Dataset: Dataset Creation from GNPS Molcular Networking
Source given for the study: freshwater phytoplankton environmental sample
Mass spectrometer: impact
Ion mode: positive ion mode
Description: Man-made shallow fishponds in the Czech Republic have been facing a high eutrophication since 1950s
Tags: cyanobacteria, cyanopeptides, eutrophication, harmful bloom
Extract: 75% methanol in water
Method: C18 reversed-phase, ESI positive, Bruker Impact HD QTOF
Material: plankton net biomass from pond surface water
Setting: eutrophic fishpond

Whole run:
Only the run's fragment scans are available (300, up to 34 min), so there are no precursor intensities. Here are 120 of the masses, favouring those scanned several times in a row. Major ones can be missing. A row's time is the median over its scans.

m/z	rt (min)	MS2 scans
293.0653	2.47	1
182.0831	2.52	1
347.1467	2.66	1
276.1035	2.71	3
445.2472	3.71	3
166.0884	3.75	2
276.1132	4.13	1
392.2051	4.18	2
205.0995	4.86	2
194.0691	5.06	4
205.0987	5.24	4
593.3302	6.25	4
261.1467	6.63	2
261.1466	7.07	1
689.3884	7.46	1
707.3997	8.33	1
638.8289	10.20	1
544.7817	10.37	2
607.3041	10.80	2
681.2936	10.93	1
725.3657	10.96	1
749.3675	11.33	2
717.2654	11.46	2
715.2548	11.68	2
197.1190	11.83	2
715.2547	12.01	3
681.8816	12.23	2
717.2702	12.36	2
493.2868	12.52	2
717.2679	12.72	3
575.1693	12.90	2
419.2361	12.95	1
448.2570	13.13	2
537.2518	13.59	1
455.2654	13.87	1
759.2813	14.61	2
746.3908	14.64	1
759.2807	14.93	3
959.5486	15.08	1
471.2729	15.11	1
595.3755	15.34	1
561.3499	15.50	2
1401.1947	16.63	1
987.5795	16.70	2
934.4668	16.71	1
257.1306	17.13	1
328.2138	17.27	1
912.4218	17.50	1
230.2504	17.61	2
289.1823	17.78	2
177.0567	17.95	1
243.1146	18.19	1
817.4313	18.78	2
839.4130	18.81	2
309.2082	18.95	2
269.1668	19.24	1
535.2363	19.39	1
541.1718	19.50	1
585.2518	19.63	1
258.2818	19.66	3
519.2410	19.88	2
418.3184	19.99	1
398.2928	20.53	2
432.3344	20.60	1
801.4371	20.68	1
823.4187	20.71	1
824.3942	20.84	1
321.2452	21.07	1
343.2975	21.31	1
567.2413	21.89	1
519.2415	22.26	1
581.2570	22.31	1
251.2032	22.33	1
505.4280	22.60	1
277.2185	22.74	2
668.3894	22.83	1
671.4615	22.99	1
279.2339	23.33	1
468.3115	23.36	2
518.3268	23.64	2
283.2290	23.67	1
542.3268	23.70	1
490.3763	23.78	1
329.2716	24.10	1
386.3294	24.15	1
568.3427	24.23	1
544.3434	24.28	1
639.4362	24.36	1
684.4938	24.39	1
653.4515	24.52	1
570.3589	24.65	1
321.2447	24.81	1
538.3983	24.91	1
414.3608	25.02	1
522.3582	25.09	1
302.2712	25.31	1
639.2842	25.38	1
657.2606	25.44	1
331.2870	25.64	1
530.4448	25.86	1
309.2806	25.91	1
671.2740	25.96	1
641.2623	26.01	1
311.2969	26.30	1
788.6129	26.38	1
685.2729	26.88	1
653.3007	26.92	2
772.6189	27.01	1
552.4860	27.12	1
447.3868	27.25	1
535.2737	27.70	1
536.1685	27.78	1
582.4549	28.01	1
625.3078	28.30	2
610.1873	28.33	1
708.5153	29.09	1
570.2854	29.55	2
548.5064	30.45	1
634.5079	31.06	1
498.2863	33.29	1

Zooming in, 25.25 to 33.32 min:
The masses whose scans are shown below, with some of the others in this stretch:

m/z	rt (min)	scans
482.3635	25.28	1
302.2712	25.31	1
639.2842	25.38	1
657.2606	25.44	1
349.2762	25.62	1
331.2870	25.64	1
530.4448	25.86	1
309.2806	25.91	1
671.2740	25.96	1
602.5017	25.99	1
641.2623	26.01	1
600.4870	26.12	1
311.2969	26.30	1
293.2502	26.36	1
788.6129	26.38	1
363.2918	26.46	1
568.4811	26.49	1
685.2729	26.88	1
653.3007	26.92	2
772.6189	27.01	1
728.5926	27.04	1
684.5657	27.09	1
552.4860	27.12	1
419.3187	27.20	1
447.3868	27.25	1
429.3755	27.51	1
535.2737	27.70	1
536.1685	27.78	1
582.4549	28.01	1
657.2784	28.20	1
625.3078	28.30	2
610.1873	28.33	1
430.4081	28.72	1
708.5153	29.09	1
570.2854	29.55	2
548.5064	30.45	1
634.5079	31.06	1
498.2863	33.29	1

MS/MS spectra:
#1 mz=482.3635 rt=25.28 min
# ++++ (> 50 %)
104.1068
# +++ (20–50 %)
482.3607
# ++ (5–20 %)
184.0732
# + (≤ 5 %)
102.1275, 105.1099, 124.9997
Likely the lipid LPC O-16:0 (C24H52NO6P, [M+H]+). Estimated probability 0.84.
Peaks:
m/z 104.1068 C5H14NO+
m/z 124.9997 C2H6O4P+
m/z 184.0732 C5H15NO4P+
m/z 482.3607 precursor

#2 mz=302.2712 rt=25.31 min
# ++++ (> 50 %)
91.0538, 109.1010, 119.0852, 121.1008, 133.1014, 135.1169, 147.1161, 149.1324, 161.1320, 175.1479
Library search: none. Ranked ion formulas (unconfirmed): C17H36NO3+ 0.56. Top candidate: [M+H]+ of C17H35NO3. Under C17H36NO3+: fragments: 161.1320 C12H17+, 149.1324 C11H17+, 147.1161 C11H15+, 135.1169 C10H15+, 133.1014 C10H13+, 121.1008 C9H13+, 119.0852 C9H11+, 109.1010 C8H13+, 91.0538 C7H7+.

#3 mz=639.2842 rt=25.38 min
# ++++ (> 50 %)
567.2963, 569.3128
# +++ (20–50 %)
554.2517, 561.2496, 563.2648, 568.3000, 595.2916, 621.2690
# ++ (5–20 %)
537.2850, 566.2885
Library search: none. Formula: undetermined. Losses from the precursor: H2O to 621.2690, CO2 to 595.2916.

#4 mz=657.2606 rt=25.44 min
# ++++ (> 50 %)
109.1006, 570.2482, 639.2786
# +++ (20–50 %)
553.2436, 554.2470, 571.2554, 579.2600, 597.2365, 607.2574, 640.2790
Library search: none. Formula: undetermined. Losses from the precursor: C2H4O2 to 597.2365, C3H2O3 to 571.2554. By mass alone: 109.1006 C8H13+.

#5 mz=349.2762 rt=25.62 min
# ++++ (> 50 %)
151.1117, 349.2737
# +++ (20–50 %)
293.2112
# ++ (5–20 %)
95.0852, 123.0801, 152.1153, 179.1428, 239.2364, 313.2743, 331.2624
Composition C22H37O3+; not identified further. Estimated probability 1.00.
Peaks:
m/z 95.0852 C7H11+
m/z 123.0801 C8H11O+
m/z 151.1117 C10H15O+
m/z 179.1428 C12H19O+
m/z 239.2364 C16H31O+
m/z 293.2112 C18H29O3+ loss of C4H8
m/z 331.2624 C22H35O2+ loss of H2O
m/z 349.2737 precursor

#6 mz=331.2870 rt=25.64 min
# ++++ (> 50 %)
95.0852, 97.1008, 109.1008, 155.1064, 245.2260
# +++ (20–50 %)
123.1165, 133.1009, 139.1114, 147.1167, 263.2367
Likely formula C19H38O4 ([M+H]+, ion C19H39O4+). Estimated probability 0.98.
Peaks:
m/z 95.0852 C7H11+
m/z 97.1008 C7H13+
m/z 109.1008 C8H13+
m/z 123.1165 C9H15+
m/z 133.1009 C10H13+
m/z 139.1114 C9H15O+
m/z 147.1167 C11H15+
m/z 155.1064 C9H15O2+
m/z 245.2260 C18H29+
m/z 263.2367 C18H31O+

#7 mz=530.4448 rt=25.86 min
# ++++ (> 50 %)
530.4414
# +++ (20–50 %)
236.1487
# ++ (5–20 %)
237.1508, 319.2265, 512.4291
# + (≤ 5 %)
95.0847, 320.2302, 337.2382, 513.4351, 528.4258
lyso-DGTS or lyso-DGTA betaine lipid; LDGTS 20:0; C30H59NO6; [M+H]+. Branching and the place of the chain on the backbone are not determined.
Peaks:
m/z 95.0847 C7H11+
m/z 236.1487 C10H22NO5+
m/z 512.4291 C30H58NO5+ loss of H2O
m/z 530.4414 precursor

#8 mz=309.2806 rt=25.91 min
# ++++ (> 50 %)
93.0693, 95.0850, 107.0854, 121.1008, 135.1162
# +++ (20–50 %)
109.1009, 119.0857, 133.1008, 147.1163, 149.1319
Likely formula C20H36O2 ([M+H]+, ion C20H37O2+). Estimated probability 0.92.
Peaks:
m/z 93.0693 C7H9+
m/z 95.0850 C7H11+
m/z 107.0854 C8H11+
m/z 109.1009 C8H13+
m/z 119.0857 C9H11+
m/z 121.1008 C9H13+
m/z 133.1008 C10H13+
m/z 135.1162 C10H15+
m/z 147.1163 C11H15+
m/z 149.1319 C11H17+

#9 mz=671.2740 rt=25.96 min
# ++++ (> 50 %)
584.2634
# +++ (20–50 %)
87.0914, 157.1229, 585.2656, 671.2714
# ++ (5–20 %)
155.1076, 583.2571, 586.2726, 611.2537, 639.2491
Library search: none. Formula: undetermined. By mass alone: 157.1229 C9H17O2+, 87.0914 C4H11N2+.

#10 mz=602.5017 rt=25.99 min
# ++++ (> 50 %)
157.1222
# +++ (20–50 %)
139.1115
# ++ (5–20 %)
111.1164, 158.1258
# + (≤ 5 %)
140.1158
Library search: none. Ranked ion formulas (unconfirmed): C34H68NO7+ 0.74. Under C34H68NO7+: fragment formulas: 157.1222 C9H17O2+, 139.1115 C9H15O+, 111.1164 C8H15+.

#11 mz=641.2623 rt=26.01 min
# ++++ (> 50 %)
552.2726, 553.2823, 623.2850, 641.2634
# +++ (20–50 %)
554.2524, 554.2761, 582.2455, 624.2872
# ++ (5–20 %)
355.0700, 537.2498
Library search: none. Formula: undetermined.

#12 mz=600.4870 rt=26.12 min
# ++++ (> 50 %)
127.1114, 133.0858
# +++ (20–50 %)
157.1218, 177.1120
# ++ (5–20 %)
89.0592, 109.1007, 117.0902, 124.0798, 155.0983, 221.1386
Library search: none. Ranked ion formulas (unconfirmed): C34H66NO7+ 0.67. Under C34H66NO7+: assigned product ions: 157.1218 C9H17O2+, 127.1114 C8H15O+, 117.0902 C6H13O2+, 109.1007 C8H13+.

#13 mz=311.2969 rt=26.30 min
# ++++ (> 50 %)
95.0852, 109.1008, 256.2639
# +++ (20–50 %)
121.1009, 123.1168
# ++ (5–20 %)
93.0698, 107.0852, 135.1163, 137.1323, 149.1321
Tentative composition C20H39O2+. Estimated probability 0.86.
Peaks:
m/z 93.0698 C7H9+
m/z 95.0852 C7H11+
m/z 107.0852 C8H11+
m/z 109.1008 C8H13+
m/z 121.1009 C9H13+
m/z 123.1168 C9H15+
m/z 135.1163 C10H15+
m/z 137.1323 C10H17+
m/z 149.1321 C11H17+

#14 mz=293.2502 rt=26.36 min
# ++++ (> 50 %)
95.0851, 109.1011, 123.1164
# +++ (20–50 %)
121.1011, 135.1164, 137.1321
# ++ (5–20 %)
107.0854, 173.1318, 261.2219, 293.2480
Likely formula C19H32O2 ([M+H]+, ion C19H33O2+). Estimated probability 0.90.
Peaks:
m/z 95.0851 C7H11+
m/z 107.0854 C8H11+
m/z 109.1011 C8H13+
m/z 121.1011 C9H13+
m/z 123.1164 C9H15+
m/z 135.1164 C10H15+
m/z 137.1321 C10H17+
m/z 261.2219 C18H29O+ loss of CH4O
m/z 293.2480 precursor

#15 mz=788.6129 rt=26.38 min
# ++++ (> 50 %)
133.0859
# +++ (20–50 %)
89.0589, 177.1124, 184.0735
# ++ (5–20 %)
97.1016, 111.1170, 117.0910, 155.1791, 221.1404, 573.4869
Composition C40H86NO13+; not identified further. Estimated probability 0.93.
Peaks:
m/z 89.0589 C4H9O2+
m/z 97.1016 C7H13+
m/z 111.1170 C8H15+
m/z 117.0910 C6H13O2+
m/z 133.0859 C6H13O3+
m/z 155.1791 C11H23+
m/z 177.1124 C8H17O4+

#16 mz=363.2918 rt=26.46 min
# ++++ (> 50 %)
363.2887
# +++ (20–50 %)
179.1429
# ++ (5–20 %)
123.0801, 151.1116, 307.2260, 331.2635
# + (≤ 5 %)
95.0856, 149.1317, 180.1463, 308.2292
Tentative composition C23H39O3+. Estimated probability 0.85.
Peaks:
m/z 95.0856 C7H11+
m/z 123.0801 C8H11O+
m/z 149.1317 C11H17+
m/z 151.1116 C10H15O+
m/z 179.1429 C12H19O+
m/z 307.2260 C19H31O3+ loss of C4H8
m/z 331.2635 C22H35O2+ loss of CH4O
m/z 363.2887 precursor

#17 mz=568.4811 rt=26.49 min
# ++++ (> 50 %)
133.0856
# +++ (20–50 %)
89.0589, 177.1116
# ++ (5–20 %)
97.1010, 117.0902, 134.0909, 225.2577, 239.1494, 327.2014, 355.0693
[M+NH4]+ of C30H62O8; a weak lead is CCCCCCCCCCCCCCCCOCCOCCOCCOCCOCCOCCOCCO or something close to it. Estimated probability 0.61.
Peaks:
m/z 97.1010 C7H13+
m/z 117.0902 C6H13O2+
m/z 225.2577 C16H33+
m/z 239.1494 C10H23O6+
m/z 327.2014 C14H31O8+

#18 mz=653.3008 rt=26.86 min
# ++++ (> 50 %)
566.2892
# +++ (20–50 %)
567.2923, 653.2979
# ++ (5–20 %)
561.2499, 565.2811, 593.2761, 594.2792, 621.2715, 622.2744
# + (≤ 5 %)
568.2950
Likely formula C37H40N4O7 ([M+H]+, ion C37H41N4O7+). Estimated probability 0.97.
Chance of each structure for C37H40N4O7 [M+H]+:
C=Cc1c(C)c2cc3nc(c4c5nc(cc6[nH]c(cc1[nH]2)c(C)c6CC)C(C)=C5C(=O)OC4(OC)C(=O)OC)C(CCC(=O)OC)C3C: 0.15
C=Cc1c(C)c2cc3nc(c(C(=O)C(=O)OC)c4nc(cc5[nH]c(cc1[nH]2)c(C)c5CC)C(C)=C4C(=O)OC)C(CCC(=O)OC)C3C (in silico): 0.05
other: 0.80
Peaks:
m/z 561.2499 C34H33N4O4+ loss of C3H8O3
m/z 565.2811 C34H37N4O4+ loss of C3H4O3
m/z 566.2892 C36H40NO5+ loss of CHN3O2
m/z 593.2761 C35H37N4O5+ loss of C2H4O2
m/z 621.2715 C36H37N4O6+ loss of CH4O
m/z 653.2979 precursor

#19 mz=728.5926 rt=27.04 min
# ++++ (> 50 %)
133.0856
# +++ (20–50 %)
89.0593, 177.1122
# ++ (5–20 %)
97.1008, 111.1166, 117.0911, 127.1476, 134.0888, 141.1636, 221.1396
[M+NH4]+ of C38H78O11; a weak lead is CCCCCCCCCCCCCCCCCCOCCOCCOCCOCCOCCOCCOCCOCCOCCOCCO or something close to it. Estimated probability 0.60. Likely class: Organooxygen compounds.
Peaks:
m/z 97.1008 C7H13+
m/z 111.1166 C8H15+
m/z 117.0911 C6H13O2+
m/z 127.1476 C9H19+
m/z 141.1636 C10H21+

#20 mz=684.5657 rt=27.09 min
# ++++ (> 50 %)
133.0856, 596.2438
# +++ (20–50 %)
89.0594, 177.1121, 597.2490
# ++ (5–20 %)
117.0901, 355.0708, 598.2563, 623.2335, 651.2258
[M+NH4]+ of C36H74O10; a weak lead is CCCCCCCCCCCCCCCCCCOCCOCCOCCOCCOCCOCCOCCOCCOCCO or something close to it. This scan alone may not settle the call. Estimated probability 0.55.
Peaks:
m/z 117.0901 C6H13O2+

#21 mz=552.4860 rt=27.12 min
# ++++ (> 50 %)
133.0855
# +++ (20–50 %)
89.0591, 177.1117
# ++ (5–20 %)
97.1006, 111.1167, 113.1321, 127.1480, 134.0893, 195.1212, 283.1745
[M+NH4]+ of C30H62O7; a weak lead is CCCCCCCCCCCCCCCCCCOCCOCCOCCOCCOCCOCCO or something close to it. Estimated probability 0.67.
Peaks:
m/z 97.1006 C7H13+
m/z 111.1167 C8H15+
m/z 113.1321 C8H17+
m/z 127.1480 C9H19+
m/z 195.1212 C8H19O5+
m/z 283.1745 C12H27O7+

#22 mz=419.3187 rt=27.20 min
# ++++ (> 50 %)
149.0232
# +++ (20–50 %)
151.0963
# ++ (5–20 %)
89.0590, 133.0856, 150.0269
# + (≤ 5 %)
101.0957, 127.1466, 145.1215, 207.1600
[M+H]+ of C26H42O4; a weak lead is Diisononyl phthalate, CC(C)CCCCCCOC(=O)c1ccccc1C(=O)OCCCCCCC(C)C or something close to it. Estimated probability 0.61. Likely class: Benzene and substituted derivatives.
Peaks:
m/z 127.1466 C9H19+
m/z 149.0232 C8H5O3+
m/z 151.0963 C6H15O4+

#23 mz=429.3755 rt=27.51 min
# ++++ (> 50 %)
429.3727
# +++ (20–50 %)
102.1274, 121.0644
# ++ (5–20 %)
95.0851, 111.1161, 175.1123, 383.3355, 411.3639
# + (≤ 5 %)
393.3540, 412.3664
Tentative composition C29H49O2+. Estimated probability 0.81.
Peaks:
m/z 95.0851 C7H11+
m/z 111.1161 C8H15+
m/z 121.0644 C8H9O+
m/z 175.1123 C12H15O+
m/z 411.3639 C29H47O+ loss of H2O
m/z 429.3727 precursor

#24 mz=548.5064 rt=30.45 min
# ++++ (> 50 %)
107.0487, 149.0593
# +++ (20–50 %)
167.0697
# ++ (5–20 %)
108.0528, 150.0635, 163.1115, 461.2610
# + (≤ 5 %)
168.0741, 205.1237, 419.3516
[M+NH4]+ of C35H62O3; probably Irganox 1076, CCCCCCCCCCCCCCCCCCOC(=O)CCc1cc(C(C)(C)C)c(O)c(C(C)(C)C)c1 or a near isomer. Estimated probability 0.71.
Peaks:
m/z 107.0487 C7H7O+
m/z 149.0593 C9H9O2+
m/z 163.1115 C11H15O+
m/z 167.0697 C9H11O3+
m/z 419.3516 C27H47O3+

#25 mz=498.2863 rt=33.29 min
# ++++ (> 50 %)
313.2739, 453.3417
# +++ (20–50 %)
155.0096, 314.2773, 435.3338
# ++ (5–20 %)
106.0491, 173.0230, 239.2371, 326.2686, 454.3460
Likely the lipid LPS 16:0 (C22H44NO9P, [M+H]+). Estimated probability 0.72.
Peaks:
m/z 106.0491 C3H8NO3+
m/z 155.0096 C3H8O5P+
m/z 239.2371 C16H31O+
m/z 313.2739 C19H37O3+
m/z 326.2686 C19H36NO3+

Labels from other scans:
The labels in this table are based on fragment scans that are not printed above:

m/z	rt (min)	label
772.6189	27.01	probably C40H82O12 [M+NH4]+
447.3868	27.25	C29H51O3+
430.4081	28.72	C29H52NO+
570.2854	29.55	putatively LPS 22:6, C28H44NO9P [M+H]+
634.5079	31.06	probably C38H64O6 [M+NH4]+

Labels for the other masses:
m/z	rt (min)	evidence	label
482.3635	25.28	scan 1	likely LPC O-16:0, C24H52NO6P [M+H]+
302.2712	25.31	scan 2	unlabelled
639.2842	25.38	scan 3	unlabelled
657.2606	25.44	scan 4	unlabelled
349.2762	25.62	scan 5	C22H37O3+
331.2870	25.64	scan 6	probably C19H38O4 [M+H]+
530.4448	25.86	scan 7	LDGTS 20:0, C30H59NO6 [M+H]+
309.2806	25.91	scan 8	probably C20H36O2 [M+H]+
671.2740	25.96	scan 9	unlabelled
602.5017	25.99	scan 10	unlabelled
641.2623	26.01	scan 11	unlabelled
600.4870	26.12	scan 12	unlabelled
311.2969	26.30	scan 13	tentatively C20H39O2+
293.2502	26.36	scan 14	probably C19H32O2 [M+H]+
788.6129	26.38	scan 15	C40H86NO13+
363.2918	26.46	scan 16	tentatively C23H39O3+
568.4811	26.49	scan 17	tentatively CCCCCCCCCCCCCCCCOCCOCCOCCOCCOCCOCCOCCO or an isomer, C30H62O8 [M+NH4]+, usually a lab contaminant
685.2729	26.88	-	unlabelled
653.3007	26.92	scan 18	probably C37H40N4O7 [M+H]+
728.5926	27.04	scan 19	tentatively CCCCCCCCCCCCCCCCCCOCCOCCOCCOCCOCCOCCOCCOCCOCCOCCO or an isomer, C38H78O11 [M+NH4]+, usually a lab contaminant
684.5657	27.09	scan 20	tentatively CCCCCCCCCCCCCCCCCCOCCOCCOCCOCCOCCOCCOCCOCCOCCO or an isomer, C36H74O10 [M+NH4]+, usually a lab contaminant
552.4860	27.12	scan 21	tentatively CCCCCCCCCCCCCCCCCCOCCOCCOCCOCCOCCOCCO or an isomer, C30H62O7 [M+NH4]+, usually a lab contaminant
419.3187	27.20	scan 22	tentatively Diisononyl phthalate or an isomer, C26H42O4 [M+H]+, usually a lab contaminant
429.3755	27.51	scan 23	tentatively C29H49O2+
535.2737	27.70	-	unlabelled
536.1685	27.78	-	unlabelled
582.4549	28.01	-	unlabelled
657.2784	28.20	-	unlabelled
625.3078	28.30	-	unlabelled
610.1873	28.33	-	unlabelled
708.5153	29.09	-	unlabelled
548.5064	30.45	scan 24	likely Irganox 1076 or an isomer, C35H62O3 [M+NH4]+, usually a lab contaminant
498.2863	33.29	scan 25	likely LPS 16:0, C22H44NO9P [M+H]+